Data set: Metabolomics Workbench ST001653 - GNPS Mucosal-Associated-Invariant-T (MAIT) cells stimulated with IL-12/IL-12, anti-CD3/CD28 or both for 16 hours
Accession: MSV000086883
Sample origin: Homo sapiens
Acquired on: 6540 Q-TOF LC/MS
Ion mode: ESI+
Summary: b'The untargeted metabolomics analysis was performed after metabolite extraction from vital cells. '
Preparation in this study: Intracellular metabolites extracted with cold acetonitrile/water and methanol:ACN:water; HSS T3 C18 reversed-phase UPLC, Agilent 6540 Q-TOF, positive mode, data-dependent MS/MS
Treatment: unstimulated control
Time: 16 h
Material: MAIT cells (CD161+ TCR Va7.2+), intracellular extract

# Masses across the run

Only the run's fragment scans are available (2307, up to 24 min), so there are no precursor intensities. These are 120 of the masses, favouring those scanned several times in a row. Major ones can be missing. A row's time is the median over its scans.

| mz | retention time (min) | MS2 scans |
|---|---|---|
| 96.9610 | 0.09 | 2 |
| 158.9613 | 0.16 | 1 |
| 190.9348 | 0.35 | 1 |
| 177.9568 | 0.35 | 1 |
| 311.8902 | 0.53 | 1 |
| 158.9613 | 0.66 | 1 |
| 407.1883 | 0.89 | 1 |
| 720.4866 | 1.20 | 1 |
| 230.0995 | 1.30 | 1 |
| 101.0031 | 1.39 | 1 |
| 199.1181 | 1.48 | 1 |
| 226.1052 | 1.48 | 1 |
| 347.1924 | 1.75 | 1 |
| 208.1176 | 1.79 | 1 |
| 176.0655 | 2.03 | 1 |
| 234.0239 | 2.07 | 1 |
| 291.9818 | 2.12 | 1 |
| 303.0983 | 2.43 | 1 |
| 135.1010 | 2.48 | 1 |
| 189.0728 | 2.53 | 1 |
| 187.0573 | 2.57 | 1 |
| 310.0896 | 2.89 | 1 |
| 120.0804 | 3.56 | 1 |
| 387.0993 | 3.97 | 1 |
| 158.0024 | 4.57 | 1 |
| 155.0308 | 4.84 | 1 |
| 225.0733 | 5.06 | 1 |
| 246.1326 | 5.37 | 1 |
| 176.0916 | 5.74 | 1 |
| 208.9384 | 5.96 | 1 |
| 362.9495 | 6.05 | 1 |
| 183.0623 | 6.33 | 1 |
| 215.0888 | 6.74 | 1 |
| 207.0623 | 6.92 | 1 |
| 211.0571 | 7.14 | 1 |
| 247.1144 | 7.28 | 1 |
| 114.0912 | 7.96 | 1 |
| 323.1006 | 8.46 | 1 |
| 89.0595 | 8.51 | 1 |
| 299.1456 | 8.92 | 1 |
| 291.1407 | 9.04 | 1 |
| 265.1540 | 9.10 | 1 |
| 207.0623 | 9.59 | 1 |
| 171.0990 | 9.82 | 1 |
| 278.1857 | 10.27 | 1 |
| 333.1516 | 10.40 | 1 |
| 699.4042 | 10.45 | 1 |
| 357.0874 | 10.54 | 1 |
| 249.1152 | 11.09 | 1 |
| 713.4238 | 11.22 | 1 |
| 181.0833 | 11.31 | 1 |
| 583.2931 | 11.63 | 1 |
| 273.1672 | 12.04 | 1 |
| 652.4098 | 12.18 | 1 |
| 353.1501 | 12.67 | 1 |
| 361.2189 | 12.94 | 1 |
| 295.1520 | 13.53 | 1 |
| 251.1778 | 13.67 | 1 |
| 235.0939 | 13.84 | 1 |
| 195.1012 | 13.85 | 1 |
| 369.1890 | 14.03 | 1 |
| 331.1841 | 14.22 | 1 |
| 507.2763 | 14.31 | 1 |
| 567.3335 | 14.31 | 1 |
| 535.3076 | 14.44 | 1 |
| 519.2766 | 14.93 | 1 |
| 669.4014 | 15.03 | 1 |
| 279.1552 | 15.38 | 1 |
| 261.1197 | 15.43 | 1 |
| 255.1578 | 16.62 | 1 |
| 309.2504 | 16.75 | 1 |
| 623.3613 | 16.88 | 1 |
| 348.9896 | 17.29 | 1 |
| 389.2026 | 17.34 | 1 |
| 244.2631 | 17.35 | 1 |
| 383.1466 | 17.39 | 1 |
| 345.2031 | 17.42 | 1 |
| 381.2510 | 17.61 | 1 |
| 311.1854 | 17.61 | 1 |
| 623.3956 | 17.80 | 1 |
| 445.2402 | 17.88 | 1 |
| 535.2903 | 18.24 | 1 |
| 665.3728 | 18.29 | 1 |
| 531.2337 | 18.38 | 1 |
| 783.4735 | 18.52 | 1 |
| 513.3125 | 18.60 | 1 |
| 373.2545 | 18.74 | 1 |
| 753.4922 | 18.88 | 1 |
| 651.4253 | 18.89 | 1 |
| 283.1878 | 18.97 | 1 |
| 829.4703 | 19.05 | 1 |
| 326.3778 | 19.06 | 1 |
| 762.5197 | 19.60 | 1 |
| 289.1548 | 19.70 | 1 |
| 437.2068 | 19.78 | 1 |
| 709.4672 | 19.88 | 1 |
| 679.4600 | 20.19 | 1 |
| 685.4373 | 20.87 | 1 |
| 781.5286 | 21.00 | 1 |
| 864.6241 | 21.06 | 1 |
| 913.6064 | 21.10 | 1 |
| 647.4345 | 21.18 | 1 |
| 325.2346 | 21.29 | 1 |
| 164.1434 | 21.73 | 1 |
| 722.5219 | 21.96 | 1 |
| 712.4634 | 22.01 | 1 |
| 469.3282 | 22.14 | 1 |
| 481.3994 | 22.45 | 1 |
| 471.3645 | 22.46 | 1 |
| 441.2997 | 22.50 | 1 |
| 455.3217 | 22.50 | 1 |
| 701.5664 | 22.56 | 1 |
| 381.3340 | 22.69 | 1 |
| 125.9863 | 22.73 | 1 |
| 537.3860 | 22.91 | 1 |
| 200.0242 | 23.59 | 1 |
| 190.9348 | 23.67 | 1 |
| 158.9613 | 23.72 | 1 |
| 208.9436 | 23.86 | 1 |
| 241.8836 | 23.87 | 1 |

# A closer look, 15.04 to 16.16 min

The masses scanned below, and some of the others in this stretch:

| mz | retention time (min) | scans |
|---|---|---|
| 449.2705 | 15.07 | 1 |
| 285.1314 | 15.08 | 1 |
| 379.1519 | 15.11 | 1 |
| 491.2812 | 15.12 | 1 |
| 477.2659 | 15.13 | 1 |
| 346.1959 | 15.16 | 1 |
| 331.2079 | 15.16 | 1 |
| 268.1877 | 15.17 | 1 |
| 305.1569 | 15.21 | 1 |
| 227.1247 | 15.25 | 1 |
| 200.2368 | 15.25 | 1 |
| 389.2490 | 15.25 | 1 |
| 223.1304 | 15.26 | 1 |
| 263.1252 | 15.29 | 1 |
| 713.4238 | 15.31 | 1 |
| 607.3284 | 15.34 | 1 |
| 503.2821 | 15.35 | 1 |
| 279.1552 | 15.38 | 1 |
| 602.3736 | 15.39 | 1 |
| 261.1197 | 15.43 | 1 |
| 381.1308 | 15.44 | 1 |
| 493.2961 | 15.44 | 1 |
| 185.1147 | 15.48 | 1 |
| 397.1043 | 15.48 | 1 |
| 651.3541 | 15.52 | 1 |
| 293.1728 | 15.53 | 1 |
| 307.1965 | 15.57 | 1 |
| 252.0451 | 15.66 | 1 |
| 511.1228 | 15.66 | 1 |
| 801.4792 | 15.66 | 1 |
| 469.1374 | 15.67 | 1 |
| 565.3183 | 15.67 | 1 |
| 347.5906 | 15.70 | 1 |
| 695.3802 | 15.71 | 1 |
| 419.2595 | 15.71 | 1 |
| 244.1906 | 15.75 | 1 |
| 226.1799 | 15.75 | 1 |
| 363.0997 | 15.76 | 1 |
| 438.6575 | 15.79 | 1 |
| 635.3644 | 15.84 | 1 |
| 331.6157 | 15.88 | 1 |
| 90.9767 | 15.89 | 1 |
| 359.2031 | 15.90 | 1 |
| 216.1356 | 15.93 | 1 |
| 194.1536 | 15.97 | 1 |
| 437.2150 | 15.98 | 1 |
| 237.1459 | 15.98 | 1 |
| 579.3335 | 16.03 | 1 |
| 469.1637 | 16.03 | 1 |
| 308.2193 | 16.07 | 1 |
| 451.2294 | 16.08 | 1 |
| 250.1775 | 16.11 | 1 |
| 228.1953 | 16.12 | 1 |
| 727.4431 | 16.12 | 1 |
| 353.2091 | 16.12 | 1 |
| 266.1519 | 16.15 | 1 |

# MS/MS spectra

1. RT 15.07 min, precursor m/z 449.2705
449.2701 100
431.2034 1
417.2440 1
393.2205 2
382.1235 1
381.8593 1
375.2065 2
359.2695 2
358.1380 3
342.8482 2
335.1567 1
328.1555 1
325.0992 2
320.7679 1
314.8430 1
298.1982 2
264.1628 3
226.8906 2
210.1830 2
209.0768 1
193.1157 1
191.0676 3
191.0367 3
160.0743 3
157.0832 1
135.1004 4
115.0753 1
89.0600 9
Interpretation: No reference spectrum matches. Formula: undetermined. Losses from the precursor: CH4O to 417.2440. Fragments with one fitting formula: 135.1004 C6H15O3+, 115.0753 C6H11O2+, 89.0600 C4H9O2+. Possible markers: 89.0600 (polyethylene glycol unit).

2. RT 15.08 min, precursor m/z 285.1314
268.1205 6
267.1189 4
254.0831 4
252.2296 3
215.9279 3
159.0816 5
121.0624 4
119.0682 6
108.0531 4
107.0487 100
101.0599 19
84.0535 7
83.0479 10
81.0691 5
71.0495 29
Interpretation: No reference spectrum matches. Formula: undetermined. Fragments with one fitting formula: 101.0599 C5H9O2+, 81.0691 C6H9+, 71.0495 C4H7O+.

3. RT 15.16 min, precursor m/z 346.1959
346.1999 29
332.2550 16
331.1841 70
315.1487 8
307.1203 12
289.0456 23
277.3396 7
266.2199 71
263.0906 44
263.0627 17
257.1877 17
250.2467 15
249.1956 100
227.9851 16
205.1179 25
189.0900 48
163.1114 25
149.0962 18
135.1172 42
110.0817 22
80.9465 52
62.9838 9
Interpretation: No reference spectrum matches. Formula: undetermined. Fragments with one fitting formula: 149.0962 C10H13O+, 135.1172 C10H15+.

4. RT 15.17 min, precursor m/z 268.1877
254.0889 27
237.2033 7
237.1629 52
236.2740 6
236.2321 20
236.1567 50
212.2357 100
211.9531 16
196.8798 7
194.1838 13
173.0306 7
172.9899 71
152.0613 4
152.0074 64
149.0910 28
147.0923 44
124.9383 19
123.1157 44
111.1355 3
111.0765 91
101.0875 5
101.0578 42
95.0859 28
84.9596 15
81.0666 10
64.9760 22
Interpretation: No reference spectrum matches. Formula: undetermined. Fragments with one fitting formula: 123.1157 C9H15+.

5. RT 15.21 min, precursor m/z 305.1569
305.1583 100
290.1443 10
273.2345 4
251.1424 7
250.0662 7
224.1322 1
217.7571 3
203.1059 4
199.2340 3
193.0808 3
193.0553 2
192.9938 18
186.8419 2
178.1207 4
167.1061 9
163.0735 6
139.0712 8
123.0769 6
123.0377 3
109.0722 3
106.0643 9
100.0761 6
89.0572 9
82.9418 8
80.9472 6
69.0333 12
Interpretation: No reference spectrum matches. Formula: undetermined. Fragments with one fitting formula: 106.0643 C7H8N+, 100.0761 C5H10NO+.

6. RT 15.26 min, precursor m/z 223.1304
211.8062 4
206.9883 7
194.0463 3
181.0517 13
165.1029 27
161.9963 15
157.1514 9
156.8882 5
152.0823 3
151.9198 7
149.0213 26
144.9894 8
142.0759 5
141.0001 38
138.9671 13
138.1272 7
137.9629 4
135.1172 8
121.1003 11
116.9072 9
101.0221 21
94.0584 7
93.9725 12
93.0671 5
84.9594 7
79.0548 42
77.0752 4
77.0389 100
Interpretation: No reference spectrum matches. Formula: undetermined. Fragments with one fitting formula: 121.1003 C9H13+.

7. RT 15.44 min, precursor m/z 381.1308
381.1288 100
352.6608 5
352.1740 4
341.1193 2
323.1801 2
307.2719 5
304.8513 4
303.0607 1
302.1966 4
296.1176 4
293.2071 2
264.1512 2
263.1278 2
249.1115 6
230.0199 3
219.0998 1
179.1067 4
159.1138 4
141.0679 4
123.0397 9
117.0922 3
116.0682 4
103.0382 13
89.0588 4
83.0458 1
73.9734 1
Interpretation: Tentative composition C20H22NaO6+.

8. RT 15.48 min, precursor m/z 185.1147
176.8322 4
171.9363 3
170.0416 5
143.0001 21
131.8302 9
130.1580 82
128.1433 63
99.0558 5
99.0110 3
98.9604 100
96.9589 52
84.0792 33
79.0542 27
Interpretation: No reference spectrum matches. Formula: undetermined.

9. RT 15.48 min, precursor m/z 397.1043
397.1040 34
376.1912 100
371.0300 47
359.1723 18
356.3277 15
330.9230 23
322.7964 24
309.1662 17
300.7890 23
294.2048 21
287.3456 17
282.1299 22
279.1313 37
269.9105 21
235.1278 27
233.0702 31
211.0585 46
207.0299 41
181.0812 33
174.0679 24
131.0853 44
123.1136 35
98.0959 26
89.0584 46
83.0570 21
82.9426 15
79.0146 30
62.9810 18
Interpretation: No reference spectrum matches. Formula: undetermined. Fragments with one fitting formula: 131.0853 C10H11+, 98.0959 C6H12N+.

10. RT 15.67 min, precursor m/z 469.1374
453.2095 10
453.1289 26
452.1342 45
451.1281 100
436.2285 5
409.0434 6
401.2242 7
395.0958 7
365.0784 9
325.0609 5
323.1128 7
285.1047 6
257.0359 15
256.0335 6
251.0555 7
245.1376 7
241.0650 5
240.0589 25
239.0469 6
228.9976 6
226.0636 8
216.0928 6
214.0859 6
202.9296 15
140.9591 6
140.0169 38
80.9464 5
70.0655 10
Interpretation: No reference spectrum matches. Formula candidates: C19H25N4O8S+, score 0.14. Losses from the precursor: H2O to 451.1281. Fragments with one fitting formula: 70.0655 C4H8N+.

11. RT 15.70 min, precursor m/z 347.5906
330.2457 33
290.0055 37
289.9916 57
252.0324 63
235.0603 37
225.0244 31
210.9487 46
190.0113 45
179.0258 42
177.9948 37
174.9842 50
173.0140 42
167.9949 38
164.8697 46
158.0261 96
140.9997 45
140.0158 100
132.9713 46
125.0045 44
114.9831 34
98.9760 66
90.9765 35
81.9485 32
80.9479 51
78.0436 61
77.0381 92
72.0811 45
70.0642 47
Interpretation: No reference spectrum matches. Formula: undetermined. Fragments with one fitting formula: 77.0381 C6H5+, 72.0811 C4H10N+, 70.0642 C4H8N+. Possible markers: 70.0642 (proline immonium).

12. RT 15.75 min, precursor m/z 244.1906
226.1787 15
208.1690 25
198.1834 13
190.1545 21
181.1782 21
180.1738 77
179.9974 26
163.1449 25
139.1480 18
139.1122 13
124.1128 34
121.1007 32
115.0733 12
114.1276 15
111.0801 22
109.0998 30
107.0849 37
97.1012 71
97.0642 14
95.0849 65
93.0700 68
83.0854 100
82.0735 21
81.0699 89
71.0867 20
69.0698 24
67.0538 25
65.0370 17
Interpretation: Likely formula C13H25NO3 ([M+H]+, ion C13H26NO3+). Class: Fatty Acyls.
Candidates for C13H25NO3 [M+H]+, with the chance of each:
13-amino-13-oxotridecanoic acid, NC(=O)CCCCCCCCCCCC(=O)O (in silico) 17%
not listed 83%
Fragment ions:
67.0538 = C5H7+
69.0698 = C5H9+
81.0699 = C6H9+
83.0854 = C6H11+
93.0700 = C7H9+
95.0849 = C7H11+
97.0642 = C6H9O+
97.1012 = C7H13+
107.0849 = C8H11+
111.0801 = C7H11O+
114.1276 = C7H16N+
121.1007 = C9H13+
124.1128 = C8H14N+
139.1122 = C9H15O+
139.1480 = C10H19+
180.1738 = C12H22N+ (loss of CH2O2 + H2O)
208.1690 = C13H22NO+ (loss of 2 H2O)
226.1787 = C13H24NO2+ (loss of H2O)

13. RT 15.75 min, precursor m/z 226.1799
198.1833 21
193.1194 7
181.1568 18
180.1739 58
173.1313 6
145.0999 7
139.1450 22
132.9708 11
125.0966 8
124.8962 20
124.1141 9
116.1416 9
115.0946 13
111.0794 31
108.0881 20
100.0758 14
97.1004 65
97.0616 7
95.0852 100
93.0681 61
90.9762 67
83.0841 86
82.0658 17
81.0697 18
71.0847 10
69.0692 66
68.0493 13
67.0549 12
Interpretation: Comes out with scan 12, and together they fit one molecule, C13H25NO3, as [M+H]+ there and [M+H-H2O]+ here. That would make the ion C13H24NO2+.
Fragment ions:
67.0549 = C5H7+
68.0493 = C4H6N+
69.0692 = C5H9+
71.0847 = C5H11+
81.0697 = C6H9+
82.0658 = C5H8N+
95.0852 = C7H11+
97.1004 = C7H13+
100.0758 = C5H10NO+
111.0794 = C7H11O+
125.0966 = C8H13O+
145.0999 = C11H13+
173.1313 = C13H17+ (loss of 2 H2O + NH3)
180.1739 = C12H22N+ (loss of CH2O2)

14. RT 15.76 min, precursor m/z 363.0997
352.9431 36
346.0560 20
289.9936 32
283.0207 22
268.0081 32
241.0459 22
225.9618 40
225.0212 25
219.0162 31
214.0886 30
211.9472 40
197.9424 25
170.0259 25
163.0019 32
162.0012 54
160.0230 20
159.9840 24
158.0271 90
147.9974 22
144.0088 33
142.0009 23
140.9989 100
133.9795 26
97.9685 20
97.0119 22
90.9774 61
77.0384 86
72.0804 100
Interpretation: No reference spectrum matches. Formula: undetermined. Fragments with one fitting formula: 77.0384 C6H5+, 72.0804 C4H10N+.

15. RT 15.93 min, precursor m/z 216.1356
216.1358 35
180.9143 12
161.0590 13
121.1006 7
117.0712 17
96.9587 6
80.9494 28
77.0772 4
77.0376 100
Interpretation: Composition C12H19NNaO+; not identified further. This ion alone may not settle the call.
Fragment ions:
77.0376 = C6H5+
121.1006 = C9H13+ (loss of C3H6NNaO)
216.1358 = C12H19NNaO+ (precursor)

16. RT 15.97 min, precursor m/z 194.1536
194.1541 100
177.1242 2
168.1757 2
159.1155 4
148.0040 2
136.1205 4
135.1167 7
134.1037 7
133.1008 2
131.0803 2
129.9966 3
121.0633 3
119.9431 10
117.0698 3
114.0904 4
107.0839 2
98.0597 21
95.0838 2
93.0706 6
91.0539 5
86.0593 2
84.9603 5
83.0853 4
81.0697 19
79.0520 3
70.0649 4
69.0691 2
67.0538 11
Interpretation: Composition C12H20NO+; not identified further.
Fragment ions:
67.0538 = C5H7+
69.0691 = C5H9+
70.0649 = C4H8N+
81.0697 = C6H9+
83.0853 = C6H11+
86.0593 = C4H8NO+
91.0539 = C7H7+
93.0706 = C7H9+
98.0597 = C5H8NO+ (loss of C7H12)
114.0904 = C6H12NO+ (loss of C6H8)
117.0698 = C9H9+
133.1008 = C10H13+ (loss of C2H7NO)
135.1167 = C10H15+ (loss of C2H5NO)
194.1541 = C12H20NO+ (precursor)

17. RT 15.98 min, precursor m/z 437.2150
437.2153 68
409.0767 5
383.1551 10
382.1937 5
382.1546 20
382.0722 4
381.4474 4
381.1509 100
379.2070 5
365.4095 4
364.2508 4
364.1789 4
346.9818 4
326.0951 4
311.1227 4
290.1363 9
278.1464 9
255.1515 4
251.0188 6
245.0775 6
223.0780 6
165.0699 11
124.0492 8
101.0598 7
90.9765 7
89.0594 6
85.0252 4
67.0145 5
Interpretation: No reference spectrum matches. Formula: undetermined. Losses from the precursor: C4H8 to 381.1509. Fragments with one fitting formula: 101.0598 C5H9O2+, 89.0594 C4H9O2+.

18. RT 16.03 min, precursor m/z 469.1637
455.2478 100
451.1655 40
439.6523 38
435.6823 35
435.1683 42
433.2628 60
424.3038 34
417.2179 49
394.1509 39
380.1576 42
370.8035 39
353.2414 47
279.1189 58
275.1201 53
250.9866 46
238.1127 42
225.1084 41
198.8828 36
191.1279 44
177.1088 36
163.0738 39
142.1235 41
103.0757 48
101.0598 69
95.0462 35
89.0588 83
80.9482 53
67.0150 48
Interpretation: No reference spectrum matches. Formula: undetermined. Fragments with one fitting formula: 103.0757 C5H11O2+, 101.0598 C5H9O2+, 89.0588 C4H9O2+. Possible markers: 89.0588 (polyethylene glycol unit).

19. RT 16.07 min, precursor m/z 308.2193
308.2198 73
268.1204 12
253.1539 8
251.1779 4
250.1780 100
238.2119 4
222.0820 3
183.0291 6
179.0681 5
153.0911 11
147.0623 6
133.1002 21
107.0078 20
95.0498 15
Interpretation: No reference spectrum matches. Formula: undetermined. Fragments with one fitting formula: 133.1002 C10H13+, 95.0498 C6H7O+.

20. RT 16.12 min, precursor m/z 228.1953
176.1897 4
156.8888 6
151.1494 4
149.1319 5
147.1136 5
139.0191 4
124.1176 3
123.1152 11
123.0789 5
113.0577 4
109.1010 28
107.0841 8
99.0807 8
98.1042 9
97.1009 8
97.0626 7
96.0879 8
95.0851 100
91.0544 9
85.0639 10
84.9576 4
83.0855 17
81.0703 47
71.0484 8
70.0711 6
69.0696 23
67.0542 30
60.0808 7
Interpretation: Likely formula C13H22O2 ([M+NH4]+, ion C13H26NO2+).
Fragment ions:
67.0542 = C5H7+
69.0696 = C5H9+
71.0484 = C4H7O+
81.0703 = C6H9+
83.0855 = C6H11+
85.0639 = C5H9O+
91.0544 = C7H7+
95.0851 = C7H11+
97.1009 = C7H13+
99.0807 = C6H11O+
109.1010 = C8H13+
149.1319 = C11H17+

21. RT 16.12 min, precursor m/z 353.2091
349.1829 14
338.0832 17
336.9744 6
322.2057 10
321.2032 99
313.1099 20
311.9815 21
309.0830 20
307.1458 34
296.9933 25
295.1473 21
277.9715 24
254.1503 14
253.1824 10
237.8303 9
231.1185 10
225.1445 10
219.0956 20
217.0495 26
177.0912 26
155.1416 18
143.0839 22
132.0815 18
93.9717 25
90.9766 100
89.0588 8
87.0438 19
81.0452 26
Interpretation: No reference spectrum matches. Formula: undetermined. Fragments with one fitting formula: 89.0588 C4H9O2+, 87.0438 C4H7O2+, 81.0452 C4H5N2+.

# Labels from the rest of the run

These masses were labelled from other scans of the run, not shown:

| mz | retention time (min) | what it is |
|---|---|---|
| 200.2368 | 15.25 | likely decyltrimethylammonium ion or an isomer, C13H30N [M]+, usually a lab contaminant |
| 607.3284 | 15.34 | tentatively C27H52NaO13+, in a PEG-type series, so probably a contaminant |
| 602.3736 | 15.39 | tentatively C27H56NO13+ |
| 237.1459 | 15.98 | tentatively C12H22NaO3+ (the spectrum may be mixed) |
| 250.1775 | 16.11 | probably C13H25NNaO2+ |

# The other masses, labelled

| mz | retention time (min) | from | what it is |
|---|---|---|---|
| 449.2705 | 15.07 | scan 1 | unassigned |
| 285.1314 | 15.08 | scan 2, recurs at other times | unassigned (perhaps background, or a peak's tail) |
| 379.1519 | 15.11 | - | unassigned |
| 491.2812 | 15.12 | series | likely a PEG-type polymer or detergent, one of a series 44.026 Da apart in neutral mass |
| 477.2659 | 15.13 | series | likely a PEG-type polymer or detergent, one of a series 44.026 Da apart in neutral mass |
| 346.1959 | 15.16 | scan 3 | unassigned |
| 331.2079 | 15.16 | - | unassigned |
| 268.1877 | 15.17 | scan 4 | unassigned |
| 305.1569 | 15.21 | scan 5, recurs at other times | unassigned (perhaps background, or a peak's tail) |
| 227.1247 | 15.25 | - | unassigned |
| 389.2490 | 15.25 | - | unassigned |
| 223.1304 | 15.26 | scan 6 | unassigned |
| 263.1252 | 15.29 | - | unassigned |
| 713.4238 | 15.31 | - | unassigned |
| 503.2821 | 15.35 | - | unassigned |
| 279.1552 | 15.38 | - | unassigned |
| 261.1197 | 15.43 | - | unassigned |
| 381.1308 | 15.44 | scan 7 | tentatively C20H22NaO6+ |
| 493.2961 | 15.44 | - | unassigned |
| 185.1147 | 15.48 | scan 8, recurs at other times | unassigned (perhaps background, or a peak's tail) |
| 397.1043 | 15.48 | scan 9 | unassigned |
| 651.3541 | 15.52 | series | likely a PEG-type polymer or detergent, one of a series 44.026 Da apart in neutral mass |
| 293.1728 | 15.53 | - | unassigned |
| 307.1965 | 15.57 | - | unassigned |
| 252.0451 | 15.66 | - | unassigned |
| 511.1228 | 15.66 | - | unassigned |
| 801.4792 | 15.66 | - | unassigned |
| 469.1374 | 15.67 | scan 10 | unassigned |
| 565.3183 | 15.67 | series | likely a PEG-type polymer or detergent, one of a series 44.026 Da apart in neutral mass |
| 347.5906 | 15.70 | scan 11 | unassigned |
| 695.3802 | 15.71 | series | likely a PEG-type polymer or detergent, one of a series 44.026 Da apart in neutral mass |
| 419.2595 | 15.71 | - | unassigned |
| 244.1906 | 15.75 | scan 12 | probably C13H25NO3 [M+H]+ |
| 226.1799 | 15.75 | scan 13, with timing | probably [M+H-H2O]+ of the molecule that gives 244.1906 (C13H25NO3) |
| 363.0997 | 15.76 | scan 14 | unassigned |
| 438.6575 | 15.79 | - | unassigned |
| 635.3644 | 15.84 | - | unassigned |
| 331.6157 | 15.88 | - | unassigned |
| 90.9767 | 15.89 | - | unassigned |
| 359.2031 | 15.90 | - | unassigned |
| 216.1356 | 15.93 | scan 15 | probably C12H19NNaO+ |
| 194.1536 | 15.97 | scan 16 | C12H20NO+ |
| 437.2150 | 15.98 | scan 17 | unassigned |
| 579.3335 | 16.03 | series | likely a PEG-type polymer or detergent, one of a series 44.026 Da apart in neutral mass |
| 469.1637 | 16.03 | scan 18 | unassigned |
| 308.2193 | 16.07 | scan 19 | unassigned |
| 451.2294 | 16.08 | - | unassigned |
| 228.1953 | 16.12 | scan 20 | probably C13H22O2 [M+NH4]+ |
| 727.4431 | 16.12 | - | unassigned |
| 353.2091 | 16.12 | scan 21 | unassigned |
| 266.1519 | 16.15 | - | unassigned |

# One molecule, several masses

- At 15.75 min, 2 masses probably come from one molecule, C13H25NO3: 244.1906 [M+H]+ and 226.1799 [M+H-H2O]+.